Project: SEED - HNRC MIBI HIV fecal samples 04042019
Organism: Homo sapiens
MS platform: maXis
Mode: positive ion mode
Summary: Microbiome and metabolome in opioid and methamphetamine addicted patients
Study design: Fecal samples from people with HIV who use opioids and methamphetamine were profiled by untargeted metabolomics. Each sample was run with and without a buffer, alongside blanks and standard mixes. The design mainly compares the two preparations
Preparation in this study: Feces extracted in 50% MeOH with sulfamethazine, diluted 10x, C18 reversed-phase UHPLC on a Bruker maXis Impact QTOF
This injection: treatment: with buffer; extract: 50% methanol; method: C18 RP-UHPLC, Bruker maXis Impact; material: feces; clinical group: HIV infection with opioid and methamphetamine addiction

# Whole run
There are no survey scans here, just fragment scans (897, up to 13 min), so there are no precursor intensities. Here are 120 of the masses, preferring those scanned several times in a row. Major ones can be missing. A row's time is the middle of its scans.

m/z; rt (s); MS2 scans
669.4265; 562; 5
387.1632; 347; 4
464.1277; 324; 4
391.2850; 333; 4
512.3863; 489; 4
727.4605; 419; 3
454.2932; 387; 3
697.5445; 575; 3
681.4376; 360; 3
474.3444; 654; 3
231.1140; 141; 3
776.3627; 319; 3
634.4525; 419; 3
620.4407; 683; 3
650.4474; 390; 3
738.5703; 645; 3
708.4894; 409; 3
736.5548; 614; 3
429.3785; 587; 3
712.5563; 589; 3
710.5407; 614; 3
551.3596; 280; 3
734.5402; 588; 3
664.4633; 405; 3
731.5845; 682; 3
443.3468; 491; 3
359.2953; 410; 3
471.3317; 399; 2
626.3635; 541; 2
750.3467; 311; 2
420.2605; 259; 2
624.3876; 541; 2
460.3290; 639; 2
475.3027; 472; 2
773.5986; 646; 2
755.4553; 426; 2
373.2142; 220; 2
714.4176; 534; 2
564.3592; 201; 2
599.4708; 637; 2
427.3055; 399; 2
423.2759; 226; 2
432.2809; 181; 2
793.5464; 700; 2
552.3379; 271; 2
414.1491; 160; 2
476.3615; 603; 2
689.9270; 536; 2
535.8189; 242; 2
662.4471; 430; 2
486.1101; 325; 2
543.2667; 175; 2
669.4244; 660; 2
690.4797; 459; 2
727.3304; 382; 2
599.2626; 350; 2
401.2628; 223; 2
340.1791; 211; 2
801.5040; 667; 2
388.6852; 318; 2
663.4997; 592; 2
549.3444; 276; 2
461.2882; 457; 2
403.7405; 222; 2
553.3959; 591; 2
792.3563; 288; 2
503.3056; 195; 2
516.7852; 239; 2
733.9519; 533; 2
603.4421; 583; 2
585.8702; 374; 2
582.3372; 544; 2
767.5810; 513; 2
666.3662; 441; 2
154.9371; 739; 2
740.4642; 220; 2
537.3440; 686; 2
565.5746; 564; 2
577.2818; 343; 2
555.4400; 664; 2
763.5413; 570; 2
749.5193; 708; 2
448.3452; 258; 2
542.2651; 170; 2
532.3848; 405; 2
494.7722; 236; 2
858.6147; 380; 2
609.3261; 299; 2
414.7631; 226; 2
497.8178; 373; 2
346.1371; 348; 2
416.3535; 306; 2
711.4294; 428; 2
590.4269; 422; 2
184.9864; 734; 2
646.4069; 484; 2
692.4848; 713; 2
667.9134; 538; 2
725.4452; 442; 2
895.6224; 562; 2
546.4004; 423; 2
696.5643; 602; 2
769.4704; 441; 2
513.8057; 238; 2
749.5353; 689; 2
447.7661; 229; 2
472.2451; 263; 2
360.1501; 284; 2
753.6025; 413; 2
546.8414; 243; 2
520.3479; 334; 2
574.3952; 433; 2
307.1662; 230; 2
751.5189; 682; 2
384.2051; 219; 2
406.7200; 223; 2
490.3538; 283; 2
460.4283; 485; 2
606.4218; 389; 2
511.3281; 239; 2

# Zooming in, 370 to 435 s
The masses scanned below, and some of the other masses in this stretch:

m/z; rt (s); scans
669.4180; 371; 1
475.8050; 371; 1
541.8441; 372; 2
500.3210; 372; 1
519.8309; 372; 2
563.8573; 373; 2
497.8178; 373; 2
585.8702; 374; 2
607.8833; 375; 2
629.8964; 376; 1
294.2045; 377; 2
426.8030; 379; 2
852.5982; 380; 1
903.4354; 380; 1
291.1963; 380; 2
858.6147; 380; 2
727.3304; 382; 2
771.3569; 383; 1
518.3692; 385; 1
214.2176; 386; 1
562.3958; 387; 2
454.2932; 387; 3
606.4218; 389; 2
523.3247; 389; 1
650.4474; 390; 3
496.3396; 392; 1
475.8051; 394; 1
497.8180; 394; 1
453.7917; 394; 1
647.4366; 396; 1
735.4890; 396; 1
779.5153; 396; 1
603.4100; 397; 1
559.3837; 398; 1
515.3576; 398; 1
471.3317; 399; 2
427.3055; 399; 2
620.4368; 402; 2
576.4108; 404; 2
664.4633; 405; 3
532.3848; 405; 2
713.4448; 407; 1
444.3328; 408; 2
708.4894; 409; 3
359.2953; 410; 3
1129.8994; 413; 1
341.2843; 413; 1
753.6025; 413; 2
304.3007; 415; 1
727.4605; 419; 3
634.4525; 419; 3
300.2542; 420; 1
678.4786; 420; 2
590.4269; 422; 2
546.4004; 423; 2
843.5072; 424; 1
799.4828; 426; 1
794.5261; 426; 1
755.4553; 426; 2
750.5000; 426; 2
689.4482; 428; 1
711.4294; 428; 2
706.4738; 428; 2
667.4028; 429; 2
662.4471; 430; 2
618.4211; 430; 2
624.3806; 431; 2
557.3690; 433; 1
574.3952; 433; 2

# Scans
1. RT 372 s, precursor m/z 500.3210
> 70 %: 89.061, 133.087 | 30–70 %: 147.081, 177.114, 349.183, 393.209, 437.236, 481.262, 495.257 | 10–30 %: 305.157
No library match. Formula: undetermined. Small ions: 89.061 C4H9O2+. Commonly read as 89.061 (polyethylene glycol unit), though other structures fit.

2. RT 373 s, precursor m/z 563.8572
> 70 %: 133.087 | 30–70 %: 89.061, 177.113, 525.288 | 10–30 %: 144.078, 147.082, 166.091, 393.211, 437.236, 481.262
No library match. Formula: undetermined. Small ions: 89.061 C4H9O2+. Commonly read as 89.061 (polyethylene glycol unit), though other structures fit.

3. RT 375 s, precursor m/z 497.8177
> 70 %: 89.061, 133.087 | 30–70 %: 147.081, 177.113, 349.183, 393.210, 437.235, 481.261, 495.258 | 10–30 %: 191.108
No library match. Formula: undetermined. Small ions: 89.061 C4H9O2+. Commonly read as 89.061 (polyethylene glycol unit), though other structures fit.

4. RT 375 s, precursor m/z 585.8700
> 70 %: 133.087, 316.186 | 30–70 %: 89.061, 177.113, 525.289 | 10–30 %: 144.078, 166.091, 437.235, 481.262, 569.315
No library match. Formula: undetermined. Small ions: 89.061 C4H9O2+. Commonly read as 89.061 (polyethylene glycol unit), though other structures fit.

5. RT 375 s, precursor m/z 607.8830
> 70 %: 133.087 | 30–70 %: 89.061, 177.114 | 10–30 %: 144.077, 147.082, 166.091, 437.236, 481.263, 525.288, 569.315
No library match. Formula: undetermined. Small ions: 89.061 C4H9O2+. Commonly read as 89.061 (polyethylene glycol unit), though other structures fit.

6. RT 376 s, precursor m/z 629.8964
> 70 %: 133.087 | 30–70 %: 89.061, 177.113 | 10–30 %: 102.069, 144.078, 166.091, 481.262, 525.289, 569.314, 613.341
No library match. Formula: undetermined. Small ions: 89.061 C4H9O2+. Commonly read as 89.061 (polyethylene glycol unit), though other structures fit.

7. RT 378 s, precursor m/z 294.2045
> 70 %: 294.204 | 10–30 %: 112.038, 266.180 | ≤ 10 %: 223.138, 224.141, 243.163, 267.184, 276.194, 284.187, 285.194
[M+Na]+ of C15H29NO3; probably N-Dodecanoyl-N-methylglycine, CCCCCCCCCCCC(=O)N(C)CC(=O)O or a near isomer. (p = 0.85). Likely class: Carboxylic acids and derivatives.
Peak formulas, by exact mass:
  294.204 C15H29NNaO3+ (precursor)
  276.194 C15H27NNaO2+ (H2O lost)
  112.038 C3H7NNaO2+

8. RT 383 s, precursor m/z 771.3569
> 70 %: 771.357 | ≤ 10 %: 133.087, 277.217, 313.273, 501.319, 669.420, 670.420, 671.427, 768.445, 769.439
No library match. Formula: undetermined. Small ions: 133.087 C6H13O3+. Commonly read as 133.087 (polyethylene glycol unit), though other structures fit.

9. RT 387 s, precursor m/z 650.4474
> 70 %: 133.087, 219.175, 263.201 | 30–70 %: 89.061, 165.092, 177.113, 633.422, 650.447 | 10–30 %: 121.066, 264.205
Tentatively CCCCCCCCOc1ccc(COCCOCCOCCOCCOCCOCCOCCOCCOCCO)cc1 or a related isomer (C33H60O11, [M+NH4]+). (p = 0.51). Likely class: Benzene and substituted derivatives.
Peak formulas, by exact mass:
  650.447 C33H64NO11+ (precursor)
  633.422 C33H61O11+ (NH3 lost)
  263.201 C17H27O2+
  219.175 C15H23O+
  177.113 C8H17O4+
  165.092 C10H13O2+
  133.087 C6H13O3+
  121.066 C8H9O+
  89.061 C4H9O2+

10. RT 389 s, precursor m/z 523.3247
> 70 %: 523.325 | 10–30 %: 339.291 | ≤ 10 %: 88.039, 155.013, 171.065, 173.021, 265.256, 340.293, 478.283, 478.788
Tentative composition C27H48NaO8+. Another ion of the same compound would help confirm this. (p = 0.67).
Peak formulas, by exact mass:
  523.325 C27H48NaO8+ (precursor)
  265.256 C18H33O+
  171.065 C8H11O4+

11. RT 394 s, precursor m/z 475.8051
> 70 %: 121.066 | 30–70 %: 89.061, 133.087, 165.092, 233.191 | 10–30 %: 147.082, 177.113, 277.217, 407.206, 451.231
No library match. Formula: undetermined. Small ions: 89.061 C4H9O2+. Commonly read as 89.061 (polyethylene glycol unit), though other structures fit.

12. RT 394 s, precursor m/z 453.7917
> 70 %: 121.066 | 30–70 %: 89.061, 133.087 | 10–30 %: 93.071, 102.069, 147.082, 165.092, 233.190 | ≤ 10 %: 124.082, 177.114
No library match. Formula: undetermined. Small ions: 93.071 C7H9+, 89.061 C4H9O2+. Commonly read as 89.061 (polyethylene glycol unit), though other structures fit.

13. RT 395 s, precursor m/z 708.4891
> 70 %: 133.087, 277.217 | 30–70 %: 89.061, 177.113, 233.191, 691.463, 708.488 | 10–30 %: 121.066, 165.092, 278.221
Tentatively Octoxynol-11, CC(C)(C)CC(C)(C)c1ccc(OCCOCCOCCOCCOCCOCCOCCOCCOCCOCCOCCO)cc1 or a related isomer (C36H66O12, [M+NH4]+). (p = 0.51).
Peak formulas, by exact mass:
  708.488 C36H70NO12+ (precursor)
  691.463 C36H67O12+ (NH3 lost)
  277.217 C18H29O2+
  233.191 C16H25O+
  177.113 C8H17O4+
  165.092 C10H13O2+
  133.087 C6H13O3+
  121.066 C8H9O+
  89.061 C4H9O2+
Structure candidates for C36H66O12 [M+NH4]+, most likely first:
  Octoxynol-11, CC(C)(C)CC(C)(C)c1ccc(OCCOCCOCCOCCOCCOCCOCCOCCOCCOCCOCCO)cc1: 0.42
  CCCCCCCCc1ccc(OCCOCCOCCOCCOCCOCCOCCOCCOCCOCCOCCO)cc1: 0.11
  not listed: 0.47

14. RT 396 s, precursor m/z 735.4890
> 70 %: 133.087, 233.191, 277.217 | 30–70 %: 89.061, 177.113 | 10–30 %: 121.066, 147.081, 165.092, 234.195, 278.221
Tentatively CCCCCCCCc1ccc(OCCOCCOCCOCCOCCOCCOCCOCCOCCOCCOCCOCCO)cc1 or a related isomer (C38H70O13, [M+H]+). (p = 0.51).
Peak formulas, by exact mass:
  277.217 C18H29O2+
  233.191 C16H25O+
  177.113 C8H17O4+
  165.092 C10H13O2+
  147.081 C10H11O+
  133.087 C6H13O3+
  121.066 C8H9O+
  89.061 C4H9O2+

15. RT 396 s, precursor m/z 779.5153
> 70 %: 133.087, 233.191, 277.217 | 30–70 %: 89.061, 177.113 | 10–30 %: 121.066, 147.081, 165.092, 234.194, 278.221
Tentative composition C40H75O14+. (p = 0.90).
Peak formulas, by exact mass:
  277.217 C18H29O2+
  233.191 C16H25O+
  177.113 C8H17O4+
  165.092 C10H13O2+
  147.081 C10H11O+
  133.087 C6H13O3+
  121.066 C8H9O+
  89.061 C4H9O2+

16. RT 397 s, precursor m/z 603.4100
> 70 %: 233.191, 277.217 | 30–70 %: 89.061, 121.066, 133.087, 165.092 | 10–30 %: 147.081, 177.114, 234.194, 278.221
Tentatively Igepal CA, CC(C)(C)CC(C)(C)c1ccc(OCCOCCOCCOCCOCCOCCOCCOCCOCCO)cc1 (C32H58O10, [M+H]+). (p = 0.55). Likely class: Benzene and substituted derivatives.
Peak formulas, by exact mass:
  277.217 C18H29O2+
  233.191 C16H25O+
  177.114 C8H17O4+
  165.092 C10H13O2+
  147.081 C10H11O+
  133.087 C6H13O3+
  121.066 C8H9O+
  89.061 C4H9O2+
Structure candidates for C32H58O10 [M+H]+, most likely first:
  Igepal CA, CC(C)(C)CC(C)(C)c1ccc(OCCOCCOCCOCCOCCOCCOCCOCCOCCO)cc1: 0.55
  not listed: 0.45

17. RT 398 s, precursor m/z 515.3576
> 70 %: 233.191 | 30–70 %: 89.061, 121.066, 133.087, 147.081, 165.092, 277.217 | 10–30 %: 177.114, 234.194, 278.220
Tentatively CC(C)(C)CC(C)(C)c1ccc(OCCOCCOCCOCCOCCOCCOCCO)cc1 (C28H50O8, [M+H]+). (p = 0.65). Likely class: Benzene and substituted derivatives.
Peak formulas, by exact mass:
  277.217 C18H29O2+
  233.191 C16H25O+
  165.092 C10H13O2+
  147.081 C10H11O+
  121.066 C8H9O+
Structure candidates for C28H50O8 [M+H]+, most likely first:
  CC(C)(C)CC(C)(C)c1ccc(OCCOCCOCCOCCOCCOCCOCCO)cc1: 0.65
  CCCCCCCCc1ccc(OCCOCCOCCOCCOCCOCCOCCO)cc1: 0.03
  not listed: 0.32

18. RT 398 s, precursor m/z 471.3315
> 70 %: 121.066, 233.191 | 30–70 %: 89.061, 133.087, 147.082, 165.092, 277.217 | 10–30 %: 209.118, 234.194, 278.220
Tentatively CC(C)(C)CC(C)(C)c1ccc(OCCOCCOCCOCCOCCOCCO)cc1 (C26H46O7, [M+H]+). (p = 0.64). Likely class: Benzene and substituted derivatives.
Peak formulas, by exact mass:
  277.217 C18H29O2+
  233.191 C16H25O+
  209.118 C12H17O3+
  165.092 C10H13O2+
  147.082 C10H11O+
  121.066 C8H9O+
Structure candidates for C26H46O7 [M+H]+, most likely first:
  CC(C)(C)CC(C)(C)c1ccc(OCCOCCOCCOCCOCCOCCO)cc1: 0.64
  not listed: 0.36

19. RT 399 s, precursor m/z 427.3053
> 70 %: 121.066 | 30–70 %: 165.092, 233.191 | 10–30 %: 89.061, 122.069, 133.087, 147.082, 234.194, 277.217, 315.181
Likely CC(C)(C)CC(C)(C)c1ccc(OCCOCCOCCOCCOCCO)cc1 (C24H42O6, [M+H]+). (p = 0.72). Likely class: Benzene and substituted derivatives.
Peak formulas, by exact mass:
  315.181 C16H27O6+ (piece *c1ccc(OCCOCCOCCOCCOCCO)cc1)
  277.217 C18H29O2+ (piece *CCOCCOc1ccc(C(C)(C)CC(C)(C)C)cc1)
  233.191 C16H25O+ (piece *CCOc1ccc(C(C)(C)CC(C)(C)C)cc1)
  165.092 C10H13O2+
  147.082 C10H11O+
  121.066 C8H9O+
Structure candidates for C24H42O6 [M+H]+, most likely first:
  CC(C)(C)CC(C)(C)c1ccc(OCCOCCOCCOCCOCCO)cc1: 0.72
  CCCCCC(C)(C)c1ccc(OCCOCCOCCOCCOCCO)cc1: 0.03
  not listed: 0.25

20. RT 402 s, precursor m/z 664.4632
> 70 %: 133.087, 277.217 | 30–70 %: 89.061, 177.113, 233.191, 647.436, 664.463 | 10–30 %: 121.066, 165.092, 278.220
Ion C34H66NO11+, likely [M+NH4]+ of C34H62O11; structure open. (p = 0.95).
Peak formulas, by exact mass:
  664.463 C34H66NO11+ (precursor)
  647.436 C34H63O11+ (NH3 lost)
  277.217 C18H29O2+
  233.191 C16H25O+
  177.113 C8H17O4+
  165.092 C10H13O2+
  133.087 C6H13O3+
  121.066 C8H9O+
  89.061 C4H9O2+
Structure candidates for C34H62O11 [M+NH4]+, most likely first:
  Oxtoxynol-10, CC(C)(C)CC(C)(C)c1ccc(OCCOCCOCCOCCOCCOCCOCCOCCOCCOCCO)cc1: 0.47
  CCCCCCCCc1ccc(OCCOCCOCCOCCOCCOCCOCCOCCOCCOCCO)cc1: 0.09
  CCCCCC(C)(C)c1ccc(OCCOCCOCCOCCOCCOCCOCCOCCOCCOCCO)cc1: 0.03
  not listed: 0.41

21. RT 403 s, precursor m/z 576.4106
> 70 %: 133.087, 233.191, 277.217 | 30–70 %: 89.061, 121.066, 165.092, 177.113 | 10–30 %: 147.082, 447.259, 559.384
Tentatively Anapoe-X-114, CC(C)(C)CC(C)(C)c1ccc(OCCOCCOCCOCCOCCOCCOCCOCCO)cc1 (C30H54O9, [M+NH4]+). (p = 0.59). Likely class: Benzene and substituted derivatives.
Peak formulas, by exact mass:
  559.384 C30H55O9+ (NH3 lost)
  447.259 C22H39O9+
  277.217 C18H29O2+
  233.191 C16H25O+
  177.113 C8H17O4+
  165.092 C10H13O2+
  147.082 C10H11O+
  133.087 C6H13O3+
  121.066 C8H9O+
  89.061 C4H9O2+
Structure candidates for C30H54O9 [M+NH4]+, most likely first:
  Anapoe-X-114, CC(C)(C)CC(C)(C)c1ccc(OCCOCCOCCOCCOCCOCCOCCOCCO)cc1: 0.59
  not listed: 0.41

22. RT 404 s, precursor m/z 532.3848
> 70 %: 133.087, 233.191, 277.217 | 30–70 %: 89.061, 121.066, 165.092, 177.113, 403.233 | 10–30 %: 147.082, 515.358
Likely CC(C)(C)CC(C)(C)c1ccc(OCCOCCOCCOCCOCCOCCOCCO)cc1 (C28H50O8, [M+NH4]+). (p = 0.76). Likely class: Benzene and substituted derivatives.
Peak formulas, by exact mass:
  515.358 C28H51O8+ (NH3 lost)
  403.233 C20H35O8+ (piece *c1ccc(OCCOCCOCCOCCOCCOCCOCCO)cc1)
  277.217 C18H29O2+ (piece *CCOCCOc1ccc(C(C)(C)CC(C)(C)C)cc1)
  233.191 C16H25O+ (piece *CCOc1ccc(C(C)(C)CC(C)(C)C)cc1)
  165.092 C10H13O2+
  147.082 C10H11O+
  121.066 C8H9O+
Structure candidates for C28H50O8 [M+NH4]+, most likely first:
  CC(C)(C)CC(C)(C)c1ccc(OCCOCCOCCOCCOCCOCCOCCO)cc1: 0.76
  not listed: 0.24

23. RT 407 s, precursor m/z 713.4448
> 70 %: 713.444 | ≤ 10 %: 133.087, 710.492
Ion C36H66NaO12+, likely [M+Na]+ of C36H66O12; structure open. Another ion of the same compound would help confirm this. (p = 0.91).
Peak formulas, by exact mass:
  713.444 C36H66NaO12+ (precursor)
  133.087 C6H13O3+

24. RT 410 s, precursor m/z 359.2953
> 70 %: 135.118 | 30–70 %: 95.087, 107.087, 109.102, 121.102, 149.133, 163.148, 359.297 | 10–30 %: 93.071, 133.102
The ion is C24H39O2+. (p = 1.00). Likely class: Steroids and steroid derivatives.
Peak formulas, by exact mass:
  359.297 C24H39O2+ (precursor)
  163.148 C12H19+
  149.133 C11H17+
  135.118 C10H15+
  133.102 C10H13+
  121.102 C9H13+
  109.102 C8H13+
  107.087 C8H11+
  95.087 C7H11+
  93.071 C7H9+

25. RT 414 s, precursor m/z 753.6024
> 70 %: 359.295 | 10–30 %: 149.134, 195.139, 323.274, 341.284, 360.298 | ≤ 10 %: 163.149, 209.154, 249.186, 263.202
The ion is C48H81O6+. (p = 1.00). Likely class: Steroids and steroid derivatives.
Peak formulas, by exact mass:
  359.295 C24H39O2+
  341.284 C24H37O+
  323.274 C24H35+
  263.202 C17H27O2+
  249.186 C16H25O2+
  209.154 C13H21O2+
  195.139 C12H19O2+
  163.149 C12H19+
  149.134 C11H17+

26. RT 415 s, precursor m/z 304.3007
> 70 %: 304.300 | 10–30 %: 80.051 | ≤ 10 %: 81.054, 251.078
The ion is C21H38N+. (p = 1.00). Likely class: Pyridines and derivatives.
Peak formulas, by exact mass:
  304.300 C21H38N+ (precursor)
  80.051 C5H6N+

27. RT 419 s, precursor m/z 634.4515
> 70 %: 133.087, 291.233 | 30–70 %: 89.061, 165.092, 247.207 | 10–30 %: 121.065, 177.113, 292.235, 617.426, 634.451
C33H60O10, [M+NH4]+: Nonoxynol-9 or an isomer (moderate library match). CCCCCCCCCc1ccc(OCCOCCOCCOCCOCCOCCOCCOCCOCCO)cc1. Class: Phenol ethers.
Peak formulas, by exact mass:
  634.451 C33H64NO10+ (precursor)
  617.426 C33H61O10+ (NH3 lost)
  291.233 C19H31O2+
  247.207 C17H27O+
  177.113 C8H17O4+
  165.092 C10H13O2+
  133.087 C6H13O3+
  121.065 C8H9O+
  89.061 C4H9O2+

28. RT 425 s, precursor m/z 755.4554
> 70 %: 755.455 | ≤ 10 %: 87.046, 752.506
The ion is C38H68NaO13+. Another ion of the same compound would help confirm this.

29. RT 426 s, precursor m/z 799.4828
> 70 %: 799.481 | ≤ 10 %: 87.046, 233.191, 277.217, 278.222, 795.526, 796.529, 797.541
The ion is C40H72NaO14+. Another ion of the same compound would help confirm this.

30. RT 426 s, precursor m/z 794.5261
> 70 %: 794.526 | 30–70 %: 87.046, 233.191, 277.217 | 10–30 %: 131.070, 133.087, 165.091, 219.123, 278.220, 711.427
Ion C40H76NO14+, likely [M+NH4]+ of C40H72O14; structure open. (p = 0.95).
Peak formulas, by exact mass:
  794.526 C40H76NO14+ (precursor)
  277.217 C18H29O2+
  233.191 C16H25O+
  219.123 C10H19O5+
  165.091 C10H13O2+
  133.087 C6H13O3+
  131.070 C6H11O3+
  87.046 C4H7O2+
Structure candidates for C40H72O14 [M+NH4]+, most likely first:
  CCCCCCCCc1ccc(OCCOCCOCCOCCOCCOCCOCCOCCOCCOCCOCCOCCOC(C)=O)cc1: 0.28
  CC(=O)OCCOCCOCCOCCOCCOCCOCCOCCOCCOCCOCCOCCOc1ccc(C(C)(C)CC(C)(C)C)cc1 (in silico): 0.08
  not listed: 0.64

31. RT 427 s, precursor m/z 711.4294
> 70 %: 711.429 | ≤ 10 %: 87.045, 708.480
The ion is C36H64NaO12+. Another ion of the same compound would help confirm this.

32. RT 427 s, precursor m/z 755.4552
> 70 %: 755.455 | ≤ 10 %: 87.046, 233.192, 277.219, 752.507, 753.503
The ion is C38H68NaO13+. Another ion of the same compound would help confirm this.

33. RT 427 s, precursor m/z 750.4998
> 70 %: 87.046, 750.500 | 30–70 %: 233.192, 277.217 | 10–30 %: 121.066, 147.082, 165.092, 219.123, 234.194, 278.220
Tentatively CCCCCCCCc1ccc(OCCOCCOCCOCCOCCOCCOCCOCCOCCOCCOCCOC(C)=O)cc1 or a related isomer (C38H68O13, [M+NH4]+). (p = 0.51).
Peak formulas, by exact mass:
  750.500 C38H72NO13+ (precursor)
  277.217 C18H29O2+
  233.192 C16H25O+
  219.123 C10H19O5+
  165.092 C10H13O2+
  147.082 C10H11O+
  121.066 C8H9O+
  87.046 C4H7O2+

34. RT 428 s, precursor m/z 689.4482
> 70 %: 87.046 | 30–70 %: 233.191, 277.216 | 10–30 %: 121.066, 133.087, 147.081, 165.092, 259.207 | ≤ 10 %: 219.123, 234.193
Tentatively CCCCCCCCc1ccc(OCCOCCOCCOCCOCCOCCOCCOCCOCCOCCOC(C)=O)cc1 (C36H64O12, [M+H]+). (p = 0.50).
Peak formulas, by exact mass:
  277.216 C18H29O2+
  259.207 C18H27O+
  233.191 C16H25O+
  219.123 C10H19O5+
  165.092 C10H13O2+
  147.081 C10H11O+
  133.087 C6H13O3+
  121.066 C8H9O+
  87.046 C4H7O2+
Structure candidates for C36H64O12 [M+H]+, most likely first:
  CCCCCCCCc1ccc(OCCOCCOCCOCCOCCOCCOCCOCCOCCOCCOC(C)=O)cc1: 0.50
  CC(=O)OCCOCCOCCOCCOCCOCCOCCOCCOCCOCCOc1ccc(C(C)(C)CC(C)(C)C)cc1 (in silico): 0.04
  not listed: 0.46

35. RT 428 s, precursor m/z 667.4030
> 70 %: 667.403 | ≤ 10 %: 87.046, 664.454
The ion is C34H60NaO11+. Another ion of the same compound would help confirm this.

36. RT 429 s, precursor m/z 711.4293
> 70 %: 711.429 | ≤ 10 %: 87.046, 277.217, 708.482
Appears at about the same time as scan 34, and the two masses fit one molecule, C36H64O12, as [M+H]+ there and [M+Na]+ here. That would make the ion C36H64NaO12+.

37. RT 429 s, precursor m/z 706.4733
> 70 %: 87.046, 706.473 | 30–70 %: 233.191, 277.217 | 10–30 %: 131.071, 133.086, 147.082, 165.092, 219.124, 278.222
Comes out with scan 34, and the two masses fit one molecule, C36H64O12, as [M+H]+ there and [M+NH4]+ here. That would make the ion C36H68NO12+.
Peak formulas, by exact mass:
  706.473 C36H68NO12+ (precursor)
  277.217 C18H29O2+
  233.191 C16H25O+
  219.124 C10H19O5+
  165.092 C10H13O2+
  147.082 C10H11O+
  133.086 C6H13O3+
  131.071 C6H11O3+
  87.046 C4H7O2+
Structure candidates for C36H64O12 [M+NH4]+, most likely first:
  CCCCCCCCc1ccc(OCCOCCOCCOCCOCCOCCOCCOCCOCCOCCOC(C)=O)cc1: 0.20
  CC(=O)OCCOCCOCCOCCOCCOCCOCCOCCOCCOCCOc1ccc(C(C)(C)CC(C)(C)C)cc1 (in silico): 0.13
  not listed: 0.67

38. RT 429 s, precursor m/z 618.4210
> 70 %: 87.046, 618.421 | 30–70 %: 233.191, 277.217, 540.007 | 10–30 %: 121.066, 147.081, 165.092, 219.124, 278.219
Tentatively CCCCCCCCc1ccc(OCCOCCOCCOCCOCCOCCOCCOCCOC(C)=O)cc1 or a related isomer (C32H56O10, [M+NH4]+). (p = 0.51).
Peak formulas, by exact mass:
  618.421 C32H60NO10+ (precursor)
  277.217 C18H29O2+
  233.191 C16H25O+
  219.124 C10H19O5+
  165.092 C10H13O2+
  147.081 C10H11O+
  121.066 C8H9O+
  87.046 C4H7O2+
Structure candidates for C32H56O10 [M+NH4]+, most likely first:
  CCCCCCCCc1ccc(OCCOCCOCCOCCOCCOCCOCCOCCOC(C)=O)cc1: 0.28
  CC(=O)OCCOCCOCCOCCOCCOCCOCCOCCOc1ccc(C(C)(C)CC(C)(C)C)cc1 (in silico): 0.11
  not listed: 0.61

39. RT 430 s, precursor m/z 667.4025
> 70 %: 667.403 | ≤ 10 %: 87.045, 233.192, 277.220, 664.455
Tentatively CCCCCCCCc1ccc(OCCOCCOCCOCCOCCOCCOCCOCCOCCOC(C)=O)cc1 or a related isomer (C34H60O11, [M+Na]+). Another ion of the same compound would help confirm this. (p = 0.51).
Peak formulas, by exact mass:
  667.403 C34H60NaO11+ (precursor)
  277.220 C18H29O2+
  233.192 C16H25O+
  87.045 C4H7O2+

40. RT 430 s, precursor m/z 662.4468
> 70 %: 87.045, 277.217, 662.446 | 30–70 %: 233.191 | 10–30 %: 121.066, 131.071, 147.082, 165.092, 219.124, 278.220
Appears at about the same time as scan 39, and together they fit one molecule, C34H60O11, as [M+Na]+ there and [M+NH4]+ here. From this scan alone: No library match. Formula: undetermined. Small ions: 87.045 C4H7O2+.

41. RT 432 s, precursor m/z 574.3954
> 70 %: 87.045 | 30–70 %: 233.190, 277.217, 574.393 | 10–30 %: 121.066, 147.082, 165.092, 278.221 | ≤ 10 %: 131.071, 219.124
Ion C30H56NO9+, likely [M+NH4]+ of C30H52O9; structure open. (p = 0.99).
Peak formulas, by exact mass:
  574.393 C30H56NO9+ (precursor)
  277.217 C18H29O2+
  233.190 C16H25O+
  219.124 C10H19O5+
  165.092 C10H13O2+
  147.082 C10H11O+
  131.071 C6H11O3+
  121.066 C8H9O+
  87.045 C4H7O2+
Structure candidates for C30H52O9 [M+NH4]+, most likely first:
  CC(=O)OCCOCCOCCOCCOCCOCCOCCOc1ccc(C(C)(C)CC(C)(C)C)cc1 (in silico): 0.18
  CCCCCCCCc1ccc(OCCOCCOCCOCCOCCOCCOCCOC(C)=O)cc1: 0.17
  CCCCCCCCc1ccc(OCCOCCOCCOCCOCCOCCOCCOCC=O)cc1: 0.04
  not listed: 0.61

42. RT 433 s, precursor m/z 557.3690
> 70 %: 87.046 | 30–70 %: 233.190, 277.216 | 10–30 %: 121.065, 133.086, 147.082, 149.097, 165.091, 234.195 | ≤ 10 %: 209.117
Elutes with scan 41, and together they fit one molecule, C30H52O9, as [M+NH4]+ there and [M+H]+ here. Tentatively CCCCCCCCc1ccc(OCCOCCOCCOCCOCCOCCOCCOC(C)=O)cc1 (C30H52O9, [M+H]+). (p = 0.61). Likely class: Phenol ethers.
Peak formulas, by exact mass:
  233.190 C16H25O+
  209.117 C12H17O3+
  165.091 C10H13O2+
  149.097 C10H13O+
  147.082 C10H11O+
  133.086 C6H13O3+
  121.065 C8H9O+
  87.046 C4H7O2+
Structure candidates for C30H52O9 [M+H]+, most likely first:
  CCCCCCCCc1ccc(OCCOCCOCCOCCOCCOCCOCCOC(C)=O)cc1: 0.61
  not listed: 0.39

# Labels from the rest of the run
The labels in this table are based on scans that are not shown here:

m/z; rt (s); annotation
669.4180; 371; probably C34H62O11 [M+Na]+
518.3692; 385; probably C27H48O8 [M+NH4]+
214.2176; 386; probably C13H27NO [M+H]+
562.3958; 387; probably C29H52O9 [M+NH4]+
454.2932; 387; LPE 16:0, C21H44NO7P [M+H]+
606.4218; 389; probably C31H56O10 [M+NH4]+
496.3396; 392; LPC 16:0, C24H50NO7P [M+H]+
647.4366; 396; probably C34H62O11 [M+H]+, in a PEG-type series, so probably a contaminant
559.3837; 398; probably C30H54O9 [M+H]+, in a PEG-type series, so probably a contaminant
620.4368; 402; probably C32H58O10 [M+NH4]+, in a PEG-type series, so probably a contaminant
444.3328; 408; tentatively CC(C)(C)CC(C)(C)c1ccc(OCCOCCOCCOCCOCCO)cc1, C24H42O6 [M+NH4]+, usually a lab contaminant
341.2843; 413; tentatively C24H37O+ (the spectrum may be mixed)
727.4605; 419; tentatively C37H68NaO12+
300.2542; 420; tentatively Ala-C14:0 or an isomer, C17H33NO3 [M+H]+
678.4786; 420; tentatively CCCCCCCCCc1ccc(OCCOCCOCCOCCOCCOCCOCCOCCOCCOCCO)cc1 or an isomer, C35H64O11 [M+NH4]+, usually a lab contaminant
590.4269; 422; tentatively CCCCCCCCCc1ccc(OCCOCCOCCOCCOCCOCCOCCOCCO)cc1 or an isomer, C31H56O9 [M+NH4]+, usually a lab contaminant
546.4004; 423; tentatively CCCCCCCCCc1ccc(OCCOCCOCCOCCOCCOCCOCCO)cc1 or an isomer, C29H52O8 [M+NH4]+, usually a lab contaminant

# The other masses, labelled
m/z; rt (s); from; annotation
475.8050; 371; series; probably a PEG-type polymer or detergent, one of a series 44.026 Da apart in neutral mass
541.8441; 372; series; probably a PEG-type polymer or detergent, one of a series 44.026 Da apart in neutral mass
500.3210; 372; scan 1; unlabelled
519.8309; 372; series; probably a PEG-type polymer or detergent, one of a series 44.026 Da apart in neutral mass
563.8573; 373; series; probably a PEG-type polymer or detergent, one of a series 44.026 Da apart in neutral mass
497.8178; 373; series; probably a PEG-type polymer or detergent, one of a series 44.026 Da apart in neutral mass
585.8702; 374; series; probably a PEG-type polymer or detergent, one of a series 44.026 Da apart in neutral mass
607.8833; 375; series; probably a PEG-type polymer or detergent, one of a series 44.026 Da apart in neutral mass
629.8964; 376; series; probably a PEG-type polymer or detergent, one of a series 44.026 Da apart in neutral mass
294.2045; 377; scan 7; likely N-Dodecanoyl-N-methylglycine or an isomer, C15H29NO3 [M+Na]+, usually a lab contaminant
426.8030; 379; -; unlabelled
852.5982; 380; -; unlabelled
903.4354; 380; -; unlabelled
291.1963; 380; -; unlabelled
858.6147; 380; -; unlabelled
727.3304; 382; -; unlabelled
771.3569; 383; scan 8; unlabelled
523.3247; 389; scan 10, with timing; probably [M+Na]+ of the molecule that gives 518.3692 (C27H48O8)
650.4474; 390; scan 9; tentatively CCCCCCCCOc1ccc(COCCOCCOCCOCCOCCOCCOCCOCCOCCO)cc1 or an isomer, C33H60O11 [M+NH4]+, usually a lab contaminant
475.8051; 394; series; probably a PEG-type polymer or detergent, one of a series 44.026 Da apart in neutral mass
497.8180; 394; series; probably a PEG-type polymer or detergent, one of a series 44.026 Da apart in neutral mass
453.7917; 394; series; probably a PEG-type polymer or detergent, one of a series 44.026 Da apart in neutral mass
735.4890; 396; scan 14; tentatively CCCCCCCCc1ccc(OCCOCCOCCOCCOCCOCCOCCOCCOCCOCCOCCOCCO)cc1 or an isomer, C38H70O13 [M+H]+, usually a lab contaminant
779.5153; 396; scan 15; tentatively C40H75O14+
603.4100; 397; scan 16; tentatively Igepal CA, C32H58O10 [M+H]+, usually a lab contaminant
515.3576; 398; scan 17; tentatively CC(C)(C)CC(C)(C)c1ccc(OCCOCCOCCOCCOCCOCCOCCO)cc1, C28H50O8 [M+H]+, usually a lab contaminant
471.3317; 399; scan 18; tentatively CC(C)(C)CC(C)(C)c1ccc(OCCOCCOCCOCCOCCOCCO)cc1, C26H46O7 [M+H]+, usually a lab contaminant
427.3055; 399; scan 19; likely CC(C)(C)CC(C)(C)c1ccc(OCCOCCOCCOCCOCCO)cc1, C24H42O6 [M+H]+, usually a lab contaminant
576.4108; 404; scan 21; tentatively Anapoe-X-114, C30H54O9 [M+NH4]+, usually a lab contaminant
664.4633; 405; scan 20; probably C34H62O11 [M+NH4]+, in a PEG-type series, so probably a contaminant
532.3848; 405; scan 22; likely CC(C)(C)CC(C)(C)c1ccc(OCCOCCOCCOCCOCCOCCOCCO)cc1, C28H50O8 [M+NH4]+, usually a lab contaminant
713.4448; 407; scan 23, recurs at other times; probably C36H66O12 [M+Na]+ (perhaps background, or a peak's tail)
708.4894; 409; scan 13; tentatively Octoxynol-11 or an isomer, C36H66O12 [M+NH4]+, usually a lab contaminant
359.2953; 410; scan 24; C24H39O2+
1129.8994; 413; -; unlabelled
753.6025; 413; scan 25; C48H81O6+
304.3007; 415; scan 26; C21H38N+
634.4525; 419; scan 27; tentatively Nonoxynol-9 or an isomer, C33H60O10 [M+NH4]+, usually a lab contaminant
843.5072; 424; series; probably a PEG-type polymer or detergent, one of a series 44.026 Da apart in neutral mass
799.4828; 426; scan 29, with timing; probably [M+Na]+ of the molecule that gives 794.5261 (C40H72O14), in a PEG-type series, so probably a contaminant
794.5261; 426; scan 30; probably C40H72O14 [M+NH4]+, in a PEG-type series, so probably a contaminant
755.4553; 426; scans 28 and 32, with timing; probably [M+Na]+ of the molecule that gives 750.5000 (C38H68O13), usually a lab contaminant
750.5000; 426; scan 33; tentatively CCCCCCCCc1ccc(OCCOCCOCCOCCOCCOCCOCCOCCOCCOCCOCCOC(C)=O)cc1 or an isomer, C38H68O13 [M+NH4]+, usually a lab contaminant
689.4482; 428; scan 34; tentatively CCCCCCCCc1ccc(OCCOCCOCCOCCOCCOCCOCCOCCOCCOCCOC(C)=O)cc1, C36H64O12 [M+H]+, usually a lab contaminant
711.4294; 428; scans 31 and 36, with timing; probably [M+Na]+ of the molecule that gives 689.4482 (C36H64O12), usually a lab contaminant
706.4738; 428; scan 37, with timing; probably [M+NH4]+ of the molecule that gives 689.4482 (C36H64O12), usually a lab contaminant
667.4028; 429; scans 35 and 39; tentatively CCCCCCCCc1ccc(OCCOCCOCCOCCOCCOCCOCCOCCOCCOC(C)=O)cc1 or an isomer, C34H60O11 [M+Na]+, usually a lab contaminant
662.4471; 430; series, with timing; probably [M+NH4]+ of the molecule that gives 667.4028 (C34H60O11), usually a lab contaminant
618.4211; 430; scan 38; tentatively CCCCCCCCc1ccc(OCCOCCOCCOCCOCCOCCOCCOCCOC(C)=O)cc1 or an isomer, C32H56O10 [M+NH4]+, usually a lab contaminant
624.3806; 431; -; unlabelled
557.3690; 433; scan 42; tentatively CCCCCCCCc1ccc(OCCOCCOCCOCCOCCOCCOCCOC(C)=O)cc1, C30H52O9 [M+H]+, usually a lab contaminant
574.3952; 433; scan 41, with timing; probably [M+NH4]+ of the molecule that gives 557.3690 (C30H52O9), usually a lab contaminant

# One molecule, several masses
- At 385 s, 2 masses probably come from one molecule, C27H48O8: 518.3692 [M+NH4]+ and 523.3247 [M+Na]+.
- At 426 s, 2 masses probably come from one molecule, C40H72O14, in a PEG-type series, so probably a contaminant: 794.5261 [M+NH4]+ and 799.4828 [M+Na]+.
- At 426 s, 2 masses probably come from one molecule, tentatively CCCCCCCCc1ccc(OCCOCCOCCOCCOCCOCCOCCOCCOCCOCCOCCOC(C)=O)cc1 or an isomer (C38H68O13), usually a lab contaminant: 750.5000 [M+NH4]+ and 755.4553 [M+Na]+.
- At 428 s, 3 masses probably come from one molecule, tentatively CCCCCCCCc1ccc(OCCOCCOCCOCCOCCOCCOCCOCCOCCOCCOC(C)=O)cc1 (C36H64O12), usually a lab contaminant: 689.4482 [M+H]+, 711.4294 [M+Na]+ and 706.4738 [M+NH4]+.
- At 429 s, 2 masses probably come from one molecule, tentatively CCCCCCCCc1ccc(OCCOCCOCCOCCOCCOCCOCCOCCOCCOC(C)=O)cc1 or an isomer (C34H60O11), usually a lab contaminant: 667.4028 [M+Na]+ and 662.4471 [M+NH4]+.
- At 433 s, 2 masses probably come from one molecule, tentatively CCCCCCCCc1ccc(OCCOCCOCCOCCOCCOCCOCCOC(C)=O)cc1 (C30H52O9), usually a lab contaminant: 557.3690 [M+H]+ and 574.3952 [M+NH4]+.